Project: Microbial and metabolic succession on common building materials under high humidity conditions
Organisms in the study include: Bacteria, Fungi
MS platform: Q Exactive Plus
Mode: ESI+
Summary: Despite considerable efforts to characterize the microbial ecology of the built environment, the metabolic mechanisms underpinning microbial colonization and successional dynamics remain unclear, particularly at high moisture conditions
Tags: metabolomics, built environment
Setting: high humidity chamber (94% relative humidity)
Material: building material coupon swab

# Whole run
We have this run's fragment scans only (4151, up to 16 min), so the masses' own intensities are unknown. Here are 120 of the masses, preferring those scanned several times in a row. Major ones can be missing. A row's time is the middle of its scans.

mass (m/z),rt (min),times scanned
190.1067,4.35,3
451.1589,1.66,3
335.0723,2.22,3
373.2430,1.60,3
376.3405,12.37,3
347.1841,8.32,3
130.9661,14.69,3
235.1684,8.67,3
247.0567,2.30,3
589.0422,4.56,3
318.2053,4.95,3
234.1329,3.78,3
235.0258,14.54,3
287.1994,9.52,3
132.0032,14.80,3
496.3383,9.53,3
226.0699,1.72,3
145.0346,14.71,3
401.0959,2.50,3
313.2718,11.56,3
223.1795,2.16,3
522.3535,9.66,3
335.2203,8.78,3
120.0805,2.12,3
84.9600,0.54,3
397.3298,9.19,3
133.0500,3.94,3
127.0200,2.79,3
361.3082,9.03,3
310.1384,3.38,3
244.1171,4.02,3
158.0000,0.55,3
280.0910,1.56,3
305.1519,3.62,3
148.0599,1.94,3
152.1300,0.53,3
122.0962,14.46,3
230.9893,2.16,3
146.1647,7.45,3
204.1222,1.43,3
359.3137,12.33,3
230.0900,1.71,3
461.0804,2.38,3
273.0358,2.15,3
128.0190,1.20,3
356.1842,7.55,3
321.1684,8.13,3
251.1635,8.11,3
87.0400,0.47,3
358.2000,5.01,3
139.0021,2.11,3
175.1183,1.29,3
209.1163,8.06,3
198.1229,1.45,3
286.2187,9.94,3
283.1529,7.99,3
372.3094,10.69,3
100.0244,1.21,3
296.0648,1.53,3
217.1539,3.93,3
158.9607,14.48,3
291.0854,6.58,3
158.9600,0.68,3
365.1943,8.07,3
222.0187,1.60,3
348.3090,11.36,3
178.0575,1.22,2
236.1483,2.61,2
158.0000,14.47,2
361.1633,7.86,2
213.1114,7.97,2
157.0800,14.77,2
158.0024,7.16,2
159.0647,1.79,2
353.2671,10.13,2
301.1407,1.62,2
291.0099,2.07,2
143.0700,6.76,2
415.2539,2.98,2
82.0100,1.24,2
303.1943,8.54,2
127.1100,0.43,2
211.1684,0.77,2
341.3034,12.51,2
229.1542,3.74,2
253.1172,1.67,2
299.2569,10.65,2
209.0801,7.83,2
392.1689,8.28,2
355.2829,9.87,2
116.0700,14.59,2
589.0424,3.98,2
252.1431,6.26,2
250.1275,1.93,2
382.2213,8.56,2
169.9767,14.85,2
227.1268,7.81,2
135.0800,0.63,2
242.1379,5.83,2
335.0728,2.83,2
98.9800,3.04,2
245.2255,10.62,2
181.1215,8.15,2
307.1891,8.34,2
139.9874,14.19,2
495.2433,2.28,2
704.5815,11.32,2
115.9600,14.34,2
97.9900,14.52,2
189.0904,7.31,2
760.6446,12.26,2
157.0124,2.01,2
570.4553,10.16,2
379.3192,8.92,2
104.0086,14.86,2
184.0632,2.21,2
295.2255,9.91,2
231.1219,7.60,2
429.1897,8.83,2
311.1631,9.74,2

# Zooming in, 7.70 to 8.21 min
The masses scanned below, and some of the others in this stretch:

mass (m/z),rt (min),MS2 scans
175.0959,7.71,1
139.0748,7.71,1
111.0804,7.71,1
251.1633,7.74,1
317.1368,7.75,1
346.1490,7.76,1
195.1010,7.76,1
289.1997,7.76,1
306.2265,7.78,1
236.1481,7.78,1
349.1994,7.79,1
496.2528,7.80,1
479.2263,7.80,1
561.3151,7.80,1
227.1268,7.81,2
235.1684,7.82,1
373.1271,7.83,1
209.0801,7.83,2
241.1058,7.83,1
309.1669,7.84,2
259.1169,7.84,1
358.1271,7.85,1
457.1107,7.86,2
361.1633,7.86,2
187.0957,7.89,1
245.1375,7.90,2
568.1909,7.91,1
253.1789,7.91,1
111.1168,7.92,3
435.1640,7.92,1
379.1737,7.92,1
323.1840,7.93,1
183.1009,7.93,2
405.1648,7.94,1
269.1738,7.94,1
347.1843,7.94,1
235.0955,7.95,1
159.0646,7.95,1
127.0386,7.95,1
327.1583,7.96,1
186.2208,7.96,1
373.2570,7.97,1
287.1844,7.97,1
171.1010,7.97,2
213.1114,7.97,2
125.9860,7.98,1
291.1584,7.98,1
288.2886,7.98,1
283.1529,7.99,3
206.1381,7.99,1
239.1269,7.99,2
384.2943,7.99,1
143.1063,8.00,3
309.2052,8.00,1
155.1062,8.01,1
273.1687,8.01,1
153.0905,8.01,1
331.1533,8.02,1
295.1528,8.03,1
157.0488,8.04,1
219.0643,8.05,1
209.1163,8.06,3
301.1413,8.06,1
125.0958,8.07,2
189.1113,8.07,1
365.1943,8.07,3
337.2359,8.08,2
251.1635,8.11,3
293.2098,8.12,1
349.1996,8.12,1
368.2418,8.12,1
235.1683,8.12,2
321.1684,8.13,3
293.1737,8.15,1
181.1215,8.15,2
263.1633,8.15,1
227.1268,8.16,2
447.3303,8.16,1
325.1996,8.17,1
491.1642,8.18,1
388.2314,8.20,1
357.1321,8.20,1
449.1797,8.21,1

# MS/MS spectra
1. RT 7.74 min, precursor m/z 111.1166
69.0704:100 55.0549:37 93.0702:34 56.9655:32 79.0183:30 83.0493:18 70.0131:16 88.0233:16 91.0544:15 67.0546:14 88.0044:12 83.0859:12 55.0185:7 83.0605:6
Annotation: Ion formula probably C8H15+. This scan alone may not settle the call.

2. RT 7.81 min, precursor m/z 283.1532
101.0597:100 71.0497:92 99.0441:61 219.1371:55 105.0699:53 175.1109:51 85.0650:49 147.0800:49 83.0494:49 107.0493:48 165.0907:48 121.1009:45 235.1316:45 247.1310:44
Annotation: Likely formula C15H22O5 ([M+H]+, ion C15H23O5+). Estimated probability 0.90.
Fragment ions: m/z 71.0497 C4H7O+; m/z 83.0494 C5H7O+; m/z 85.0650 C5H9O+; m/z 99.0441 C5H7O2+; m/z 101.0597 C5H9O2+; m/z 105.0699 C8H9+; m/z 107.0493 C7H7O+; m/z 121.1009 C9H13+; m/z 147.0800 C10H11O+; m/z 165.0907 C10H13O2+; m/z 175.1109 C12H15O+; m/z 219.1371 C14H19O2+

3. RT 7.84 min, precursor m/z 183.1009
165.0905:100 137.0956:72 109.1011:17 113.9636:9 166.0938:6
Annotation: Likely formula C10H14O3 ([M+H]+, ion C10H15O3+). Estimated probability 0.93.
Fragment ions: m/z 109.1011 C8H13+; m/z 137.0956 C9H13O+; m/z 165.0905 C10H13O2+

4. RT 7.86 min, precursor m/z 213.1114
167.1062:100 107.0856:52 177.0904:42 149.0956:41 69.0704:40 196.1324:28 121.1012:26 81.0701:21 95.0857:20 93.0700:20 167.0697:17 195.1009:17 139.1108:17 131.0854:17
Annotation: Likely formula C11H16O4 ([M+H]+, ion C11H17O4+). Estimated probability 0.97.
Fragment ions: m/z 69.0704 C5H9+; m/z 81.0701 C6H9+; m/z 93.0700 C7H9+; m/z 95.0857 C7H11+; m/z 107.0856 C8H11+; m/z 121.1012 C9H13+; m/z 131.0854 C10H11+; m/z 139.1108 C9H15O+; m/z 149.0956 C10H13O+; m/z 167.0697 C9H11O3+; m/z 167.1062 C10H15O2+; m/z 177.0904 C11H13O2+; m/z 195.1009 C11H15O3+

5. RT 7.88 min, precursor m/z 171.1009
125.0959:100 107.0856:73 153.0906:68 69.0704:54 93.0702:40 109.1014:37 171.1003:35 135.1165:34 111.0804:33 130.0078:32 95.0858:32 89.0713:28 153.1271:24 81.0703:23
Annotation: Likely formula C9H14O3 ([M+H]+, ion C9H15O3+). Estimated probability 0.96.
Fragment ions: m/z 69.0704 C5H9+; m/z 81.0703 C6H9+; m/z 93.0702 C7H9+; m/z 95.0858 C7H11+; m/z 107.0856 C8H11+; m/z 109.1014 C8H13+; m/z 111.0804 C7H11O+; m/z 125.0959 C8H13O+; m/z 153.0906 C9H13O2+; m/z 171.1003 C9H15O3+ (precursor)
Ranked candidates for C9H14O3 [M+H]+: 4-hydroxybut-2-enyl 2-methylbut-2-enoate, CC=C(C)C(=O)OCC=CCO (0.19); Myrotheciumone A, CC1C2CC(=O)OC2CC1(C)O (0.05); other (0.76)

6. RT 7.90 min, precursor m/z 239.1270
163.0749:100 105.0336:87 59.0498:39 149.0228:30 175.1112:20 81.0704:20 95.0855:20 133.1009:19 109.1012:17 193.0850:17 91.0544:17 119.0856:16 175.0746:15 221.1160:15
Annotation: Likely formula C13H18O4 ([M+H]+, ion C13H19O4+). Estimated probability 0.96.
Fragment ions: m/z 59.0498 C3H7O+; m/z 81.0704 C6H9+; m/z 91.0544 C7H7+; m/z 95.0855 C7H11+; m/z 105.0336 C7H5O+; m/z 109.1012 C8H13+; m/z 119.0856 C9H11+; m/z 133.1009 C10H13+; m/z 163.0749 C10H11O2+; m/z 175.0746 C11H11O2+; m/z 175.1112 C12H15O+; m/z 193.0850 C11H13O3+

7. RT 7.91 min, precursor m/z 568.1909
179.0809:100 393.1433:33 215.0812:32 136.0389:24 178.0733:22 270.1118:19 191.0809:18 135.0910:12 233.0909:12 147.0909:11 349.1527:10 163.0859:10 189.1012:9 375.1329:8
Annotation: Tentative formulas, best first: C28H30N3O10+ 0.10. Small ions: 147.0909 C9H11N2+, 135.0910 C8H11N2+.

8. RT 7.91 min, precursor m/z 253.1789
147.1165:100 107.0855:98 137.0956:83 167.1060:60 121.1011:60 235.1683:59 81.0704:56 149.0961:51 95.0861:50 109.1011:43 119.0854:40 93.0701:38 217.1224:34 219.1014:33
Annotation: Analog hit: 5-hydroxyculmorin | CC1(C)C(O)CCC2(C)C3C(O)CC2(C)C(O)C31 | [M+H-H2O]+ | delta +15.9949 | +O. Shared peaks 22, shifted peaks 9. That gives C15H25O3+. The formula is firmer than the structure.
Fragment ions: m/z 81.0704 C6H9+; m/z 93.0701 C7H9+; m/z 95.0861 C7H11+; m/z 107.0855 C8H11+; m/z 109.1011 C8H13+; m/z 119.0854 C9H11+; m/z 121.1011 C9H13+; m/z 137.0956 C9H13O+; m/z 147.1165 C11H15+; m/z 149.0961 C10H13O+; m/z 235.1683 C15H23O2+

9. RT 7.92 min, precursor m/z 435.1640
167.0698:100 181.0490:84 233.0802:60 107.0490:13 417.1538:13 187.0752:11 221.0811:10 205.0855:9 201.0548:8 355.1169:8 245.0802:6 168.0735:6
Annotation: Likely formula C22H26O9 ([M+H]+, ion C22H27O9+). Estimated probability 0.97. Class: Furanoid lignans.
Fragment ions: m/z 107.0490 C7H7O+; m/z 167.0698 C9H11O3+; m/z 181.0490 C9H9O4+; m/z 187.0752 C12H11O2+; m/z 201.0548 C12H9O3+; m/z 205.0855 C12H13O3+; m/z 221.0811 C12H13O4+; m/z 233.0802 C13H13O4+; m/z 245.0802 C14H13O4+; m/z 355.1169 C20H19O6+; m/z 417.1538 C22H25O8+
Ranked candidates for C22H26O9 [M+H]+: Ciwujiatone, COc1cc(C(=O)C2COC(c3cc(OC)c(O)c(OC)c3)C2CO)cc(OC)c1O (0.45); COc1cc(C2OCC3C2COC3(O)c2cc(OC)c(O)c(OC)c2)cc(OC)c1O (in silico) (0.03); other (0.52)

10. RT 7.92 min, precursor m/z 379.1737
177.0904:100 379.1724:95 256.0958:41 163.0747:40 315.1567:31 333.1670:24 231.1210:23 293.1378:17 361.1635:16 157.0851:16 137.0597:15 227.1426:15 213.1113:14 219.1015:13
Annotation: Precursor loses H2O to 361.1635.

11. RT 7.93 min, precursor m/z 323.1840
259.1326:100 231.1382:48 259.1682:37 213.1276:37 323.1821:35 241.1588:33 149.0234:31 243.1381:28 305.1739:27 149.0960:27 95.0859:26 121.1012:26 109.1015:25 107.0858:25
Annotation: Ion formula C18H27O5+; adduct and structure open. Estimated probability 1.00.
Fragment ions: m/z 95.0859 C7H11+; m/z 107.0858 C8H11+; m/z 109.1015 C8H13+; m/z 121.1012 C9H13+; m/z 149.0234 C8H5O3+; m/z 149.0960 C10H13O+; m/z 213.1276 C15H17O+; m/z 231.1382 C15H19O2+; m/z 241.1588 C17H21O+; m/z 243.1381 C16H19O2+; m/z 259.1326 C16H19O3+; m/z 259.1682 C17H23O2+; m/z 305.1739 C18H25O4+; m/z 323.1821 C18H27O5+ (precursor)

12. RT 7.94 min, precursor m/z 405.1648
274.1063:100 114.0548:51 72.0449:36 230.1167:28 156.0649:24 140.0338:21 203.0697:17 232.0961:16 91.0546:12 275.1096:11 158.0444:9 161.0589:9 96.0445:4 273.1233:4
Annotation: Tentative formulas, best first: C20H25N2O7+ 0.38. Small ions: 140.0338 C6H6NO3+, 114.0548 C5H8NO2+, 91.0546 C7H7+, 72.0449 C3H6NO+.

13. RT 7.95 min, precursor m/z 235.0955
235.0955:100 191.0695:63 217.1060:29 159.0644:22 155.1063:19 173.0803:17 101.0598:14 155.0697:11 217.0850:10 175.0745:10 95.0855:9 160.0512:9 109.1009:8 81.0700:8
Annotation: Likely formula C13H14O4 ([M+H]+, ion C13H15O4+). Estimated probability 0.89.
Fragment ions: m/z 81.0700 C6H9+; m/z 95.0855 C7H11+; m/z 101.0598 C5H9O2+; m/z 155.0697 C8H11O3+; m/z 159.0644 C7H11O4+; m/z 160.0512 C10H8O2+•; m/z 175.0745 C11H11O2+; m/z 191.0695 C11H11O3+; m/z 217.0850 C13H13O3+; m/z 235.0955 C13H15O4+ (precursor)
Ranked candidates for C13H14O4 [M+H]+: 7-hydroxy-2-[(2S)-2-hydroxypropyl]-5-methylchromen-4-one, Cc1cc(O)cc2oc(CC(C)O)cc(=O)c12 (0.13); 5-Hydroxy-2-(2-hydroxypropyl)-7-methyl-4H-chromen-4-one, Cc1cc(O)c2c(=O)cc(CC(C)O)oc2c1 (0.03); other (0.84)

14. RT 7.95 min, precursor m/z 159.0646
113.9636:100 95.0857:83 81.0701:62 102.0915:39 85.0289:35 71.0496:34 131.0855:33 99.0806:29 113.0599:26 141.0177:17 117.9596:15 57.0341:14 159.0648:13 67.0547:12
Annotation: Ion formula C7H11O4+; adduct and structure open. This scan alone may not settle the call.

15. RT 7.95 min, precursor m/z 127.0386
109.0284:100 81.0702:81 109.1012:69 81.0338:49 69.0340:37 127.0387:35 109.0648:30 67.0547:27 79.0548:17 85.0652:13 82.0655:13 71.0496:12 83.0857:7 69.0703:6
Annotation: Ion formula C6H7O3+; adduct and structure open. Estimated probability 1.00.
Fragment ions: m/z 69.0340 C4H5O+; m/z 71.0496 C4H7O+; m/z 81.0338 C5H5O+; m/z 109.0284 C6H5O2+; m/z 127.0387 C6H7O3+ (precursor)

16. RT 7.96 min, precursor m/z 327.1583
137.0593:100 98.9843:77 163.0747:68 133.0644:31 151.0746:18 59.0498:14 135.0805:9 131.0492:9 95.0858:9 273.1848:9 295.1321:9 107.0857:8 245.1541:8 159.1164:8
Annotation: Ion formula C20H23O4+; adduct and structure open. Estimated probability 1.00.
Fragment ions: m/z 59.0498 C3H7O+; m/z 95.0858 C7H11+; m/z 107.0857 C8H11+; m/z 131.0492 C9H7O+; m/z 133.0644 C9H9O+; m/z 135.0805 C9H11O+; m/z 137.0593 C8H9O2+; m/z 151.0746 C9H11O2+; m/z 159.1164 C12H15+; m/z 163.0747 C10H11O2+; m/z 245.1541 C16H21O2+; m/z 295.1321 C19H19O3+

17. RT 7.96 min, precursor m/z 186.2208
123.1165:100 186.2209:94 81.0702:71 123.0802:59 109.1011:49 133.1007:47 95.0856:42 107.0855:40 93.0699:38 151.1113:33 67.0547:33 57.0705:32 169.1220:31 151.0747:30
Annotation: Ion formula C12H28N+; adduct and structure open. Much of the strong signal is not assigned to this ion.

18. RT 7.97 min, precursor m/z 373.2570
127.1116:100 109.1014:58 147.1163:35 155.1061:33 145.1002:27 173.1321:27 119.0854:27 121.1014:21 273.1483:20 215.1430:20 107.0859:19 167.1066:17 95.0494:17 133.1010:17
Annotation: Likely formula C20H36O6 ([M+H]+, ion C20H37O6+). Estimated probability 0.85. Class: Prenol lipids.
Fragment ions: m/z 95.0494 C6H7O+; m/z 107.0859 C8H11+; m/z 109.1014 C8H13+; m/z 119.0854 C9H11+; m/z 121.1014 C9H13+; m/z 127.1116 C8H15O+; m/z 133.1010 C10H13+; m/z 145.1002 C11H13+; m/z 147.1163 C11H15+; m/z 155.1061 C9H15O2+; m/z 167.1066 C10H15O2+; m/z 173.1321 C13H17+

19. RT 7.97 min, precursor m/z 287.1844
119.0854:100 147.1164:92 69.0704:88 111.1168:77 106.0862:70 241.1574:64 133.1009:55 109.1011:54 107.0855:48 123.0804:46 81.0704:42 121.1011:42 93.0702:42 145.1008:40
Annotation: Ion formula C15H27O5+; adduct and structure open. This scan alone may not settle the call. Estimated probability 0.96.
Fragment ions: m/z 69.0704 C5H9+; m/z 81.0704 C6H9+; m/z 93.0702 C7H9+; m/z 107.0855 C8H11+; m/z 109.1011 C8H13+; m/z 111.1168 C8H15+; m/z 119.0854 C9H11+; m/z 121.1011 C9H13+; m/z 123.0804 C8H11O+; m/z 133.1009 C10H13+; m/z 145.1008 C11H13+; m/z 147.1164 C11H15+

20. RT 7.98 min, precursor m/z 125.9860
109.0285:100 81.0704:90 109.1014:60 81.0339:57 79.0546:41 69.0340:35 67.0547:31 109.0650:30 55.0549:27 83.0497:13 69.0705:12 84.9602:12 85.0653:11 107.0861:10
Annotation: Likely calcium adduct ion: CaC3H4NO2+. This scan alone may not settle the call. Estimated probability 0.77.

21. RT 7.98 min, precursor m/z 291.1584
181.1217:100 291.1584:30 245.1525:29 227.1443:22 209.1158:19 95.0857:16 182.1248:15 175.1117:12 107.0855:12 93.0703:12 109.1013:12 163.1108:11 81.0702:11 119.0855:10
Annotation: Ion formula C17H23O4+; adduct and structure open. Estimated probability 0.98.
Fragment ions: m/z 81.0702 C6H9+; m/z 93.0703 C7H9+; m/z 95.0857 C7H11+; m/z 107.0855 C8H11+; m/z 109.1013 C8H13+; m/z 119.0855 C9H11+; m/z 163.1108 C11H15O+; m/z 175.1117 C12H15O+; m/z 181.1217 C11H17O2+; m/z 245.1525 C16H21O2+; m/z 291.1584 C17H23O4+ (precursor)

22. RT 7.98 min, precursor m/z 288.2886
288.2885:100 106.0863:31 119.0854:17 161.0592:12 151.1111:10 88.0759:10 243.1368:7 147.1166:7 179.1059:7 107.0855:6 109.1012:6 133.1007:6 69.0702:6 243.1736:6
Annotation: Ion formula probably C17H38NO2+.

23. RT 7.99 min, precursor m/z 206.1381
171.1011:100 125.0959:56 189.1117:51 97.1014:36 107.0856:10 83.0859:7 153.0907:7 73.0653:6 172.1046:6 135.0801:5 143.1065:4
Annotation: Likely formula C9H16O4 ([M+NH4]+, ion C9H20NO4+). Estimated probability 1.00.
Fragment ions: m/z 73.0653 C4H9O+; m/z 83.0859 C6H11+; m/z 97.1014 C7H13+; m/z 107.0856 C8H11+; m/z 125.0959 C8H13O+; m/z 135.0801 C9H11O+; m/z 143.1065 C8H15O2+; m/z 153.0907 C9H13O2+; m/z 171.1011 C9H15O3+; m/z 189.1117 C9H17O4+
Ranked candidates for C9H16O4 [M+NH4]+: Azelaic acid, O=C(O)CCCCCCCC(=O)O (0.36); other (0.64)

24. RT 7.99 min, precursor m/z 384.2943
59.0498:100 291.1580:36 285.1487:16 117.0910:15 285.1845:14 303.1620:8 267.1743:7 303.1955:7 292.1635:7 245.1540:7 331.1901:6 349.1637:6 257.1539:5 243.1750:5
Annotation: Small ions: 117.0910 C6H13O2+, 59.0498 C3H7O+.

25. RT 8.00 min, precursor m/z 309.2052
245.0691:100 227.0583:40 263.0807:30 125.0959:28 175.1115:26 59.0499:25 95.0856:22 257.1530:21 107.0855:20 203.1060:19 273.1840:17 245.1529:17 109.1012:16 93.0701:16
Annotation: Ion formula C18H29O4+; adduct and structure open. Estimated probability 0.99.
Fragment ions: m/z 59.0499 C3H7O+; m/z 93.0701 C7H9+; m/z 95.0856 C7H11+; m/z 107.0855 C8H11+; m/z 109.1012 C8H13+; m/z 125.0959 C8H13O+; m/z 175.1115 C12H15O+; m/z 245.1529 C16H21O2+; m/z 257.1530 C17H21O2+; m/z 273.1840 C18H25O2+

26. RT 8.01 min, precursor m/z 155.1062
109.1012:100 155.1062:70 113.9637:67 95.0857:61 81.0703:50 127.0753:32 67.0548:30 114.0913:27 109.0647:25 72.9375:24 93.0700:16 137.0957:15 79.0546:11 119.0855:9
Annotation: Ion formula C9H15O2+; adduct and structure open. Estimated probability 1.00.
Fragment ions: m/z 67.0548 C5H7+; m/z 79.0546 C6H7+; m/z 81.0703 C6H9+; m/z 93.0700 C7H9+; m/z 95.0857 C7H11+; m/z 109.0647 C7H9O+; m/z 109.1012 C8H13+; m/z 119.0855 C9H11+; m/z 127.0753 C7H11O2+; m/z 137.0957 C9H13O+; m/z 155.1062 C9H15O2+ (precursor)

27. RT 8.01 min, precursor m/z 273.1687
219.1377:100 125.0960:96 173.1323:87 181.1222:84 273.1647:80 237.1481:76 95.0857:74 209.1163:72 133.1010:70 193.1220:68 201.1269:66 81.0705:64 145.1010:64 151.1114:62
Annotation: Precursor loses 2 H2O to 237.1481, 3 H2O to 219.1377. Small ions: 173.1323 C13H17+, 145.1010 C11H13+, 133.1010 C10H13+, 125.0960 C8H13O+, 95.0857 C7H11+, 81.0705 C6H9+.

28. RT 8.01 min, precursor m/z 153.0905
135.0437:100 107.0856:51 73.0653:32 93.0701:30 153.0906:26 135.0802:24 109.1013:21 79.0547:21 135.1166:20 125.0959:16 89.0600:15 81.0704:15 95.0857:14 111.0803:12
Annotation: Appears at about the same time as scan 23, and together they fit one molecule, C9H16O4, as [M+NH4]+ there and [M+H-2H2O]+ here. The ion is then C9H13O2+.
Fragment ions: m/z 73.0653 C4H9O+; m/z 79.0547 C6H7+; m/z 81.0704 C6H9+; m/z 93.0701 C7H9+; m/z 95.0857 C7H11+; m/z 107.0856 C8H11+; m/z 109.1013 C8H13+; m/z 111.0803 C7H11O+; m/z 125.0959 C8H13O+; m/z 135.0802 C9H11O+; m/z 153.0906 C9H13O2+ (precursor)

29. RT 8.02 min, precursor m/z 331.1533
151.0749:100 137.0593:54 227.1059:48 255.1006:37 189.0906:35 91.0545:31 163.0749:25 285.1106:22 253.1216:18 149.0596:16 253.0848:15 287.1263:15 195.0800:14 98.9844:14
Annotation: Likely formula C19H22O5 ([M+H]+, ion C19H23O5+). Estimated probability 0.93.
Fragment ions: m/z 91.0545 C7H7+; m/z 137.0593 C8H9O2+; m/z 149.0596 C9H9O2+; m/z 151.0749 C9H11O2+; m/z 163.0749 C10H11O2+; m/z 189.0906 C12H13O2+; m/z 195.0800 C14H11O+; m/z 227.1059 C15H15O2+; m/z 253.0848 C16H13O3+; m/z 253.1216 C17H17O2+; m/z 255.1006 C16H15O3+; m/z 285.1106 C17H17O4+; m/z 287.1263 C17H19O4+

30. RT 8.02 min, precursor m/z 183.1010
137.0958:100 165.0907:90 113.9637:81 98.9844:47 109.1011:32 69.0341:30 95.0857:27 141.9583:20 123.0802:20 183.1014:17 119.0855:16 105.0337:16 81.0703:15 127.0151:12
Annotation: Likely formula C10H14O3 ([M+H]+, ion C10H15O3+). Estimated probability 0.93.
Fragment ions: m/z 69.0341 C4H5O+; m/z 81.0703 C6H9+; m/z 95.0857 C7H11+; m/z 105.0337 C7H5O+; m/z 109.1011 C8H13+; m/z 119.0855 C9H11+; m/z 123.0802 C8H11O+; m/z 137.0958 C9H13O+; m/z 165.0907 C10H13O2+; m/z 183.1014 C10H15O3+ (precursor)

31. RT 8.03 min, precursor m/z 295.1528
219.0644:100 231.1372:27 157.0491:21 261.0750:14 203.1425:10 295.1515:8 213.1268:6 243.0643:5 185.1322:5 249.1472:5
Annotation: Ion formula probably C16H23O5+. This scan alone may not settle the call. Much of the strong signal is not assigned to this ion.

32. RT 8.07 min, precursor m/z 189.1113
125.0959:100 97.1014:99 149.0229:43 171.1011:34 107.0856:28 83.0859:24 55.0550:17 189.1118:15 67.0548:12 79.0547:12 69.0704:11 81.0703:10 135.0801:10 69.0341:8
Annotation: Appears at about the same time as scan 23, and together they fit one molecule, C9H16O4, as [M+NH4]+ there and [M+H]+ here. [M+H]+ of Azelaic acid (C9H16O4); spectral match. C(CCCCCC(=O)O)CC(=O)O In shorthand, FA 9:1;O2.
Fragment ions: m/z 55.0550 C4H7+; m/z 67.0548 C5H7+; m/z 69.0341 C4H5O+; m/z 69.0704 C5H9+; m/z 79.0547 C6H7+; m/z 81.0703 C6H9+; m/z 83.0859 C6H11+; m/z 97.1014 C7H13+; m/z 107.0856 C8H11+; m/z 125.0959 C8H13O+; m/z 135.0801 C9H11O+; m/z 171.1011 C9H15O3+; m/z 189.1118 C9H17O4+ (precursor)

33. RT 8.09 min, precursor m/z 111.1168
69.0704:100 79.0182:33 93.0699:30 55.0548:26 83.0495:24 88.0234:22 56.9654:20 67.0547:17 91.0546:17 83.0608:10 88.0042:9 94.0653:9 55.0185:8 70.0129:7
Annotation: Ion formula C8H15+; adduct and structure open.

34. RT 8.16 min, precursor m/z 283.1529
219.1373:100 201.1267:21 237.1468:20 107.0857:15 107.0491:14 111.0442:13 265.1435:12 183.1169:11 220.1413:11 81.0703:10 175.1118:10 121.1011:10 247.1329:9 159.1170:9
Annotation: Likely formula C15H22O5 ([M+H]+, ion C15H23O5+). Estimated probability 0.93.
Fragment ions: m/z 81.0703 C6H9+; m/z 107.0491 C7H7O+; m/z 107.0857 C8H11+; m/z 111.0442 C6H7O2+; m/z 121.1011 C9H13+; m/z 159.1170 C12H15+; m/z 175.1118 C12H15O+; m/z 183.1169 C14H15+; m/z 201.1267 C14H17O+; m/z 219.1373 C14H19O2+; m/z 247.1329 C15H19O3+; m/z 265.1435 C15H21O4+

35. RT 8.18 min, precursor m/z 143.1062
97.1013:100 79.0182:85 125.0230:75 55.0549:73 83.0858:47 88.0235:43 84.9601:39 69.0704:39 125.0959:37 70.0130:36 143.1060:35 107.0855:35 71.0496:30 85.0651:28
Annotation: Likely formula C8H14O2 ([M+H]+, ion C8H15O2+). Estimated probability 0.83.
Fragment ions: m/z 55.0549 C4H7+; m/z 69.0704 C5H9+; m/z 71.0496 C4H7O+; m/z 83.0858 C6H11+; m/z 85.0651 C5H9O+; m/z 97.1013 C7H13+; m/z 107.0855 C8H11+; m/z 125.0959 C8H13O+; m/z 143.1060 C8H15O2+ (precursor)

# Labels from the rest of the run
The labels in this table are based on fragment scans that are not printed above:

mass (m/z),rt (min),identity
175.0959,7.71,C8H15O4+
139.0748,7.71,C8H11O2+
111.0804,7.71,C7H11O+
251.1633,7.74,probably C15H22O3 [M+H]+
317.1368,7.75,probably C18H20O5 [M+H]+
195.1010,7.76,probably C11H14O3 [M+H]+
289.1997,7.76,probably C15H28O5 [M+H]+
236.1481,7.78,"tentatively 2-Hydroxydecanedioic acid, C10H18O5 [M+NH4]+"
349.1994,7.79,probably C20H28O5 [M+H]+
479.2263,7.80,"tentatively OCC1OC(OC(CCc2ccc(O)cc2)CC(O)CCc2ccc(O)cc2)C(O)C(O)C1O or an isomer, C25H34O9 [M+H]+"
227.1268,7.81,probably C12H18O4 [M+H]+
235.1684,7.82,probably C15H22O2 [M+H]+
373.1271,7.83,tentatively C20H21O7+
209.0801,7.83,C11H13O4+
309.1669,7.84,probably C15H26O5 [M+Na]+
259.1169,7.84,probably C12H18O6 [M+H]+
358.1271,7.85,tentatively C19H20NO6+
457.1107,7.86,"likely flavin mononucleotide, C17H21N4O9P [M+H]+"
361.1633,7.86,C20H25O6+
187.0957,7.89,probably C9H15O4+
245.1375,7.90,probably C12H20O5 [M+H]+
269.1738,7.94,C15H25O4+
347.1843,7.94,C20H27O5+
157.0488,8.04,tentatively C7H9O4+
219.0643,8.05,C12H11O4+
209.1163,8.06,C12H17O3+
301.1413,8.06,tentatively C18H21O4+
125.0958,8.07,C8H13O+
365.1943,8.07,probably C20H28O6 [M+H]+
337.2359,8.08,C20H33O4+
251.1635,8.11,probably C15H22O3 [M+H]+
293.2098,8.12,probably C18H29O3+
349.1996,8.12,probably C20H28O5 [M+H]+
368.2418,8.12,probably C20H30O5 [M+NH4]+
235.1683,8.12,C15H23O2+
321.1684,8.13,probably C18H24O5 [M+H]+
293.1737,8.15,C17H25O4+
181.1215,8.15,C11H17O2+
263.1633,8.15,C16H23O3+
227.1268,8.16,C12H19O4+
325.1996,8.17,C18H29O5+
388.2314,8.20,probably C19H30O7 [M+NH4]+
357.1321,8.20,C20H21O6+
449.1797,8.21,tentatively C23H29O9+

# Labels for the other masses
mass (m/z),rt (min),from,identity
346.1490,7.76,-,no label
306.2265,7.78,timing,probably [M+NH4]+ of the molecule that gives 289.1997 (C15H28O5)
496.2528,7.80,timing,probably [M+NH4]+ of the molecule that gives 479.2263 (C25H34O9)
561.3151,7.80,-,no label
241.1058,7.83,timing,probably [M+H-H2O]+ of the molecule that gives 259.1169 (C12H18O6)
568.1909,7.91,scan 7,no label
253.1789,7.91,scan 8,C15H25O3+
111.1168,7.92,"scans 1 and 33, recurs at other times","tentatively C8H15+ (perhaps background, or a peak's tail)"
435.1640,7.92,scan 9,probably C22H26O9 [M+H]+
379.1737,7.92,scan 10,no label
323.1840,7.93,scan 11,C18H27O5+
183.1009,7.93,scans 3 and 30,probably C10H14O3 [M+H]+
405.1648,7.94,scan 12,no label
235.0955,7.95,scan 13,probably C13H14O4 [M+H]+
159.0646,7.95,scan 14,probably C7H11O4+
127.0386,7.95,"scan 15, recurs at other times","C6H7O3+ (perhaps background, or a peak's tail)"
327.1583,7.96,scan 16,C20H23O4+
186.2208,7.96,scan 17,probably C12H28N+ (the spectrum may be mixed)
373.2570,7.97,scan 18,probably C20H36O6 [M+H]+
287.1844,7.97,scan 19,probably C15H27O5+
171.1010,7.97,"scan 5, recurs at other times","probably C9H14O3 [M+H]+ (perhaps background, or a peak's tail)"
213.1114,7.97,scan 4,probably C11H16O4 [M+H]+
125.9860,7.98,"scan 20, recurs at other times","probably a calcium adduct ion (perhaps background, or a peak's tail)"
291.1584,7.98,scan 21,C17H23O4+
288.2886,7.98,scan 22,tentatively C17H38NO2+
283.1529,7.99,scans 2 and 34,probably C15H22O5 [M+H]+
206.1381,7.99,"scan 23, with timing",probably [M+NH4]+ of the molecule that gives 189.1113 (putatively Azelaic acid)
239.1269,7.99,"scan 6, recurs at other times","probably C13H18O4 [M+H]+ (perhaps background, or a peak's tail)"
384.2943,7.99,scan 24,no label
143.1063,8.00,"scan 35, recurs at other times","probably C8H14O2 [M+H]+ (perhaps background, or a peak's tail)"
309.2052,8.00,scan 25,C18H29O4+
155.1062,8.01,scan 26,C9H15O2+
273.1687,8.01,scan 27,no label
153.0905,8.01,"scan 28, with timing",probably [M+H-2H2O]+ of the molecule that gives 189.1113 (putatively Azelaic acid)
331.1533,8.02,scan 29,probably C19H22O5 [M+H]+
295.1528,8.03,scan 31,tentatively C16H23O5+ (the spectrum may be mixed)
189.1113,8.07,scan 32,"putatively Azelaic acid, C9H16O4 [M+H]+"
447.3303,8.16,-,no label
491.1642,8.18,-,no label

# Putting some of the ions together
- At 7.76 min, 2 masses probably come from one molecule, C15H28O5: 289.1997 [M+H]+ and 306.2265 [M+NH4]+.
- At 7.80 min, 2 masses probably come from one molecule, tentatively OCC1OC(OC(CCc2ccc(O)cc2)CC(O)CCc2ccc(O)cc2)C(O)C(O)C1O or an isomer (C25H34O9): 479.2263 [M+H]+ and 496.2528 [M+NH4]+.
- At 7.84 min, 2 masses probably come from one molecule, C12H18O6: 259.1169 [M+H]+ and 241.1058 [M+H-H2O]+.
- At 8.07 min, 3 masses probably come from one molecule, putatively Azelaic acid (C9H16O4): 189.1113 [M+H]+, 206.1381 [M+NH4]+ and 153.0905 [M+H-2H2O]+.